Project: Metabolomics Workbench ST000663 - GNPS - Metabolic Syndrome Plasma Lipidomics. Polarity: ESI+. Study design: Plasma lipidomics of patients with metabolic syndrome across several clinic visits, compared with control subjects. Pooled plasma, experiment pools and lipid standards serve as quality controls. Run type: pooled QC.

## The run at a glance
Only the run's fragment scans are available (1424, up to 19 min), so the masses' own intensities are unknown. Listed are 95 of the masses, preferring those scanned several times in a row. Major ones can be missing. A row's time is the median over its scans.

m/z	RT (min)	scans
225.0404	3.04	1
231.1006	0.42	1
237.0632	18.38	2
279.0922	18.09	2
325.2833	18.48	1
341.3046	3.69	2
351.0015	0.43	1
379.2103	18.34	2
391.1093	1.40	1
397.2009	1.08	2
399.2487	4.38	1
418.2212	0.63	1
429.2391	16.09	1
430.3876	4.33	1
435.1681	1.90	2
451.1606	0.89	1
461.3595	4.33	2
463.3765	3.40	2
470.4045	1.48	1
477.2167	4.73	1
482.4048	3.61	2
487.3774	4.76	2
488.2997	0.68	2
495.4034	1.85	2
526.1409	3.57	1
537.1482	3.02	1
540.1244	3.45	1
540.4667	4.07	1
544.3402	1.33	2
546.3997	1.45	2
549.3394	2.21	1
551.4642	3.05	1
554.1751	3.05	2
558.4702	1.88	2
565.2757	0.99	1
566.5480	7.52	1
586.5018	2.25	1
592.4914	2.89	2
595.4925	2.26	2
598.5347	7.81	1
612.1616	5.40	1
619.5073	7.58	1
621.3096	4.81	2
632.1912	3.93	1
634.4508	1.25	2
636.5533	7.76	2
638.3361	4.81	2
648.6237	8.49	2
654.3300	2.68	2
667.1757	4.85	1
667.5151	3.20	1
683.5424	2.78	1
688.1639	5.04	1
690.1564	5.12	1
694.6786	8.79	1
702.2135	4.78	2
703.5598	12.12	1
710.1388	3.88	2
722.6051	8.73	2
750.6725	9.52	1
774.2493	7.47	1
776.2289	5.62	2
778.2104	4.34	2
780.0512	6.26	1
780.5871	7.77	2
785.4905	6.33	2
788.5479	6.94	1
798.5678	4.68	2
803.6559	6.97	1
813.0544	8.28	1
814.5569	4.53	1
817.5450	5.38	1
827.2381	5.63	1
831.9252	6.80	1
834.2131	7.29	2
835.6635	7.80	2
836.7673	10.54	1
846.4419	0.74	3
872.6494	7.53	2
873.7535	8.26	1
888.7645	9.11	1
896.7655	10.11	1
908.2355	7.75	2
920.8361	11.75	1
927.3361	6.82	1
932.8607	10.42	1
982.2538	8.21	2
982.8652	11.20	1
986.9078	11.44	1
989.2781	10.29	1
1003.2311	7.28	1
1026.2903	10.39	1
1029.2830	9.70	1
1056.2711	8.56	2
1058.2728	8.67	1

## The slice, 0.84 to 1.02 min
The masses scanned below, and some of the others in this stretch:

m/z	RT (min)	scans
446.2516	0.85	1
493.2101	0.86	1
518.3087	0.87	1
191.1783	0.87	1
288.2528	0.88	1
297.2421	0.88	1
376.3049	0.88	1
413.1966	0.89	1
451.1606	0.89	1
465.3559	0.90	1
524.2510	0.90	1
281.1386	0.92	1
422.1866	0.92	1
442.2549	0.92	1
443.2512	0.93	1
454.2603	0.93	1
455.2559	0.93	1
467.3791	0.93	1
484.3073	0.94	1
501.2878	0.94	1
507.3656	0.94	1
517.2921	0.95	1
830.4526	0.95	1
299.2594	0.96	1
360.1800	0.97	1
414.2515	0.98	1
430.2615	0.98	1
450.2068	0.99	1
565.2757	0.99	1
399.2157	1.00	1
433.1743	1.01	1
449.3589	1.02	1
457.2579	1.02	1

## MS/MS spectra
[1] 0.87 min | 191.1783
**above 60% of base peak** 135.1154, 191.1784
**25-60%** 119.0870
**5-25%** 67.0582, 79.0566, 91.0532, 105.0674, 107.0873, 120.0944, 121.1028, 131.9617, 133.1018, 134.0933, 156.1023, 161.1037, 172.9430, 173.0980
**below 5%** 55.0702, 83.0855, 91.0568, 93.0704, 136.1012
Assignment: The ion is C14H23+. A better scan would help confirm this.

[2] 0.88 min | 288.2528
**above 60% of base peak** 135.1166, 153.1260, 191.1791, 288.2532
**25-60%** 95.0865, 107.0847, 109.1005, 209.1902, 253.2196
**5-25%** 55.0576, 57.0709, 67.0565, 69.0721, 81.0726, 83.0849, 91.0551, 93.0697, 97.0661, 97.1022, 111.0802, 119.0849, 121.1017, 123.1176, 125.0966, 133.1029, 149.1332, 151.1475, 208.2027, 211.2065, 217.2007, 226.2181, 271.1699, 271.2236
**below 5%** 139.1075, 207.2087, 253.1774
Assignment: The ion is C16H34NO3+. (p = 0.95).
Peak assignments:
- 57.0709: C4H9+
- 83.0849: C6H11+
- 91.0551: C7H7+
- 93.0697: C7H9+
- 95.0865: C7H11+
- 97.1022: C7H13+
- 107.0847: C8H11+
- 109.1005: C8H13+
- 111.0802: C7H11O+
- 119.0849: C9H11+
- 121.1017: C9H13+
- 123.1176: C9H15+
- 125.0966: C8H13O+
- 135.1166: C10H15+
- 149.1332: C11H17+
- 151.1475: C11H19+
- 191.1791: C14H23+
- 209.1902: C14H25O+
- 211.2065: C14H27O+
- 226.2181: C14H28NO+
- 288.2532: C16H34NO3+ (precursor)

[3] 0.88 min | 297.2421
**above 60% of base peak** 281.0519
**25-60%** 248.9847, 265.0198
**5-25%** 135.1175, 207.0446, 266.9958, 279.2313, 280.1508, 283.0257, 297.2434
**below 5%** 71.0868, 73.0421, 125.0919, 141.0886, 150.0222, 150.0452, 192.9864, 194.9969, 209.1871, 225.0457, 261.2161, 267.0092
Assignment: Ion formula probably C18H33O3+. Much of the strong signal is not assigned to this ion.

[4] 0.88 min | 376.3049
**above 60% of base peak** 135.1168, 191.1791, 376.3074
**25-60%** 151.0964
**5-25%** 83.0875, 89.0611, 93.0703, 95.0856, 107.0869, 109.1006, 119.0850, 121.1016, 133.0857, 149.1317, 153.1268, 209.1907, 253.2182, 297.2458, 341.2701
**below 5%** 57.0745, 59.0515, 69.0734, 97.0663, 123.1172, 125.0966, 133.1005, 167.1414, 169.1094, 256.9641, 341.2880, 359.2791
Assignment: Ion formula probably C20H42NO5+. (p = 0.75).
Peak assignments:
- 93.0703: C7H9+
- 95.0856: C7H11+
- 109.1006: C8H13+
- 119.0850: C9H11+
- 121.1016: C9H13+
- 135.1168: C10H15+
- 149.1317: C11H17+
- 151.0964: C6H15O4+
- 153.1268: C10H17O+
- 191.1791: C14H23+
- 341.2701: C20H37O4+
- 376.3074: C20H42NO5+ (precursor)

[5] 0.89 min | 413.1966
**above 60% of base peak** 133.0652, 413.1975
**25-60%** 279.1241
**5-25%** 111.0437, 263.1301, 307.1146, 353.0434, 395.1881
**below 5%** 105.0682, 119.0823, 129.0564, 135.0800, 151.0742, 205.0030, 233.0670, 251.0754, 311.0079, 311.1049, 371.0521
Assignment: Likely formula C24H28O6 ([M+H]+, ion C24H29O6+). (p = 0.88).
Peak assignments:
- 111.0437: C6H7O2+
- 133.0652: C9H9O+
- 279.1241: C15H19O5+
- 395.1881: C24H27O5+
- 413.1975: C24H29O6+ (precursor)

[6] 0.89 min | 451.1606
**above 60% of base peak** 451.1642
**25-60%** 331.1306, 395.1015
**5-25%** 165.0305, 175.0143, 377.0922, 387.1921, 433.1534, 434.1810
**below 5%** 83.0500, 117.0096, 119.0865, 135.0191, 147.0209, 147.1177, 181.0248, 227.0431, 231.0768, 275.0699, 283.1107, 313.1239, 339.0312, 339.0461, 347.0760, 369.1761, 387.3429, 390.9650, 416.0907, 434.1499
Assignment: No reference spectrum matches. Candidate ion formulas, none certain: C21H28N2O7P+, score 0.44. Precursor loses H2O to 433.1534, C4H8 to 395.1015. Small ions: 119.0865 C9H11+, 83.0500 C5H7O+.

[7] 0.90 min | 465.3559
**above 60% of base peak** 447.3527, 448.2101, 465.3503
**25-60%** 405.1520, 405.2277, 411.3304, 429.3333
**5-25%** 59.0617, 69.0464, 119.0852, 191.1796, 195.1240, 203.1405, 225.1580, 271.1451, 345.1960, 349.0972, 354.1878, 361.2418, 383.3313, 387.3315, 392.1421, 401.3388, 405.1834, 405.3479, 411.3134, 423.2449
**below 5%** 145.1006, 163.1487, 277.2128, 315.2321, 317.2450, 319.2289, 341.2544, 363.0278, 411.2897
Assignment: Ion formula probably C28H49O5+.

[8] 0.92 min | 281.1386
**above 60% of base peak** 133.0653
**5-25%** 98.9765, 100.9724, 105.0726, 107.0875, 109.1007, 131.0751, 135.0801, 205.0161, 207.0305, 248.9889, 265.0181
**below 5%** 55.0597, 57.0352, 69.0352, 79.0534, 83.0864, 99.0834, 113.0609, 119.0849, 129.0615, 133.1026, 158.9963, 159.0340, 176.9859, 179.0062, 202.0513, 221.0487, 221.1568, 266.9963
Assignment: Ion formula probably C15H21O5+. A better scan would help confirm this. (p = 0.89).
Peak assignments:
- 109.1007: C8H13+
- 133.0653: C9H9O+
- 135.0801: C9H11O+

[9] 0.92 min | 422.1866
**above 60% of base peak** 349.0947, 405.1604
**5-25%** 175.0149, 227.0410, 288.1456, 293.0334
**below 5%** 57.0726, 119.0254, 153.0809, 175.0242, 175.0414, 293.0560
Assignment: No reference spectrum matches. No formula scored well. Precursor loses NH3 to 405.1604.

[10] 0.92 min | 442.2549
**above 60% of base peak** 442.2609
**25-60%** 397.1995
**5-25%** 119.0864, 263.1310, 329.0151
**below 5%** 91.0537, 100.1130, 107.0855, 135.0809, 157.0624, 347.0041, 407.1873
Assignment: Ion formula probably C26H36NO5+. (p = 0.56).
Peak assignments:
- 100.1130: C6H14N+
- 107.0855: C8H11+
- 119.0864: C9H11+
- 263.1310: C18H17NO+•
- 397.1995: C24H29O5+
- 442.2609: C26H36NO5+ (precursor)

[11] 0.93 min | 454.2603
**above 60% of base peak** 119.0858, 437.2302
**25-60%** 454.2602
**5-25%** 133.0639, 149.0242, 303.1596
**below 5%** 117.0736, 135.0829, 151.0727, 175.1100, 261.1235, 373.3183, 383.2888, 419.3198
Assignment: Ion formula probably C27H36NO5+. (p = 0.53).
Peak assignments:
- 119.0858: C9H11+
- 133.0639: C9H9O+
- 149.0242: C8H5O3+
- 303.1596: C18H23O4+
- 437.2302: C27H33O5+
- 454.2602: C27H36NO5+ (precursor)

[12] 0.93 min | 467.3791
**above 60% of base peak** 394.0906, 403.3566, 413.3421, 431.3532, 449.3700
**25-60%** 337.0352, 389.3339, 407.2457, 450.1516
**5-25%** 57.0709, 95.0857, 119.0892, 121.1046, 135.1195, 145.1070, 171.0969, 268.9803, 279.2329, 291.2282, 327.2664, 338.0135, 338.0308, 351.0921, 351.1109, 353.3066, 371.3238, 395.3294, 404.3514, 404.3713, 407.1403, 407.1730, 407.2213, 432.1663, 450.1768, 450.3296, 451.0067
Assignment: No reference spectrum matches. No formula scored well. Precursor loses H2O to 449.3700, C6H6 to 389.3339. Small ions: 95.0857 C7H11+, 57.0709 C4H9+.

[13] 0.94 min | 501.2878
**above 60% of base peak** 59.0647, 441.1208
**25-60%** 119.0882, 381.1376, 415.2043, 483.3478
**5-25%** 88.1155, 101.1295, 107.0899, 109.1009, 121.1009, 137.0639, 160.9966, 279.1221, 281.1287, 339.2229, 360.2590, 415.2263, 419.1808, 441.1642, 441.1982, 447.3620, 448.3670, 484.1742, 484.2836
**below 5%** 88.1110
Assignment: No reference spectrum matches. No formula scored well. Small ions: 121.1009 C9H13+, 109.1009 C8H13+.

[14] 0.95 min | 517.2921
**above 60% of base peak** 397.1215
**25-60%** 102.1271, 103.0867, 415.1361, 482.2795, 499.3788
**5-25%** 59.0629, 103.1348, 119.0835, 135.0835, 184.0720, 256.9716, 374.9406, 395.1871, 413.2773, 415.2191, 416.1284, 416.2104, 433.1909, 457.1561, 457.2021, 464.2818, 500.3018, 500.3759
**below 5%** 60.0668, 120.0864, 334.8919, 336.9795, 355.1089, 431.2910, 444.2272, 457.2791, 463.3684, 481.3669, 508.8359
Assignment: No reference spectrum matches. No formula scored well. Small ions: 103.0867 C4H11N2O+, 102.1271 C6H16N+.

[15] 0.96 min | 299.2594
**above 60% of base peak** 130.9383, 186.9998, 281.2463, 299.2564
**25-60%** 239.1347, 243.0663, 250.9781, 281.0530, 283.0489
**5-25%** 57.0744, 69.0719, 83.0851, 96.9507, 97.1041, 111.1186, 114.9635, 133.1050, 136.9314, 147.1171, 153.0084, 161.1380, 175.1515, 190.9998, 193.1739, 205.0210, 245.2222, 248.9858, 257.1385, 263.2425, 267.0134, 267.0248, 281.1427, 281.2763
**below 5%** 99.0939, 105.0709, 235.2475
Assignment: Ion formula probably C18H35O3+. A better scan would help confirm this. Much of the strong signal is not assigned to this ion.

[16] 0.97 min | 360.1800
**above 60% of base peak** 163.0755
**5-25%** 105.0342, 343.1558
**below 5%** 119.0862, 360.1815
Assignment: [M+NH4]+ of C20H22O5; a weak lead is Di(propylene glycol) dibenzoate, CC(COCC(C)OC(=O)c1ccccc1)OC(=O)c1ccccc1 or something close to it. (p = 0.64).
Peak assignments:
- 105.0342: C7H5O+
- 119.0862: C9H11+
- 163.0755: C10H11O2+
- 343.1558: C20H23O5+
- 360.1815: C20H26NO5+ (precursor)
Ranked candidates for C20H22O5 [M+NH4]+:
- Di(propylene glycol) dibenzoate, CC(COCC(C)OC(=O)c1ccccc1)OC(=O)c1ccccc1: 0.29
- 2-(2-benzoyloxypropoxy)propyl benzoate, CC(COC(=O)c1ccccc1)OCC(C)OC(=O)c1ccccc1: 0.10
- 2-(1-benzoyloxypropan-2-yloxy)propyl benzoate, CC(COC(=O)c1ccccc1)OC(C)COC(=O)c1ccccc1: 0.08
- 3-(3-benzoyloxypropoxy)propyl benzoate, O=C(OCCCOCCCOC(=O)c1ccccc1)c1ccccc1: 0.07
- none of these: 0.46

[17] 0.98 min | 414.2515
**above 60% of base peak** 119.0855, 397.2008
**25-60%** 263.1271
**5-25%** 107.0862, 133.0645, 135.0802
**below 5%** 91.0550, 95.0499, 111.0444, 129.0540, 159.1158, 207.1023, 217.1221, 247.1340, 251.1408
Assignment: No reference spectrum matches. No formula scored well. Small ions: 119.0855 C9H11+, 107.0862 C8H11+.

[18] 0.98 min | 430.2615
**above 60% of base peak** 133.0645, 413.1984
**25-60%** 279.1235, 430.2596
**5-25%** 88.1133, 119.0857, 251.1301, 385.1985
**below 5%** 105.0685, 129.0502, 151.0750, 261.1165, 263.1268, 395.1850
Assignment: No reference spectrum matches. No formula scored well. Small ions: 119.0857 C9H11+, 88.1133 C5H14N+.

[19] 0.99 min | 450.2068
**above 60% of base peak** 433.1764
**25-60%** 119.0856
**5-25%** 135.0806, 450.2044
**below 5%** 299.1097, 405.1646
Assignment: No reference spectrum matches. No formula scored well. Small ions: 119.0856 C9H11+.

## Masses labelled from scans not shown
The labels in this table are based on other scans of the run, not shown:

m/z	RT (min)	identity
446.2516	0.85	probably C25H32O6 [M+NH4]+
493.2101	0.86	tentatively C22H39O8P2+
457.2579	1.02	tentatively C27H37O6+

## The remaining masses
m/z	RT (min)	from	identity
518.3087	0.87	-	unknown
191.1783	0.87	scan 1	probably C14H23+
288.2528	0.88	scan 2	C16H34NO3+
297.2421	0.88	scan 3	tentatively C18H33O3+ (the spectrum may be mixed)
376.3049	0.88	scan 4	tentatively C20H42NO5+
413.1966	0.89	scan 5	probably C24H28O6 [M+H]+
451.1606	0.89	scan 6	unknown
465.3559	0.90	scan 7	tentatively C28H49O5+
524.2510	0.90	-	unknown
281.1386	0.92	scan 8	tentatively C15H21O5+
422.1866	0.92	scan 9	unknown
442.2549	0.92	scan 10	tentatively C26H36NO5+
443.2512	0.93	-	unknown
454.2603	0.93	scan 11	tentatively C27H36NO5+
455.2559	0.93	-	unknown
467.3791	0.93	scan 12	unknown
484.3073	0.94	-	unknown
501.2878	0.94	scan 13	unknown
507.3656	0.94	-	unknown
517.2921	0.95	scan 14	unknown
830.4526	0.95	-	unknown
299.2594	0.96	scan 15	tentatively C18H35O3+ (the spectrum may be mixed)
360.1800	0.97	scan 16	tentatively Di(propylene glycol) dibenzoate or an isomer, C20H22O5 [M+NH4]+, usually a lab contaminant
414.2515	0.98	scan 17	unknown
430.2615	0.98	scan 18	unknown
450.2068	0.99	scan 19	unknown
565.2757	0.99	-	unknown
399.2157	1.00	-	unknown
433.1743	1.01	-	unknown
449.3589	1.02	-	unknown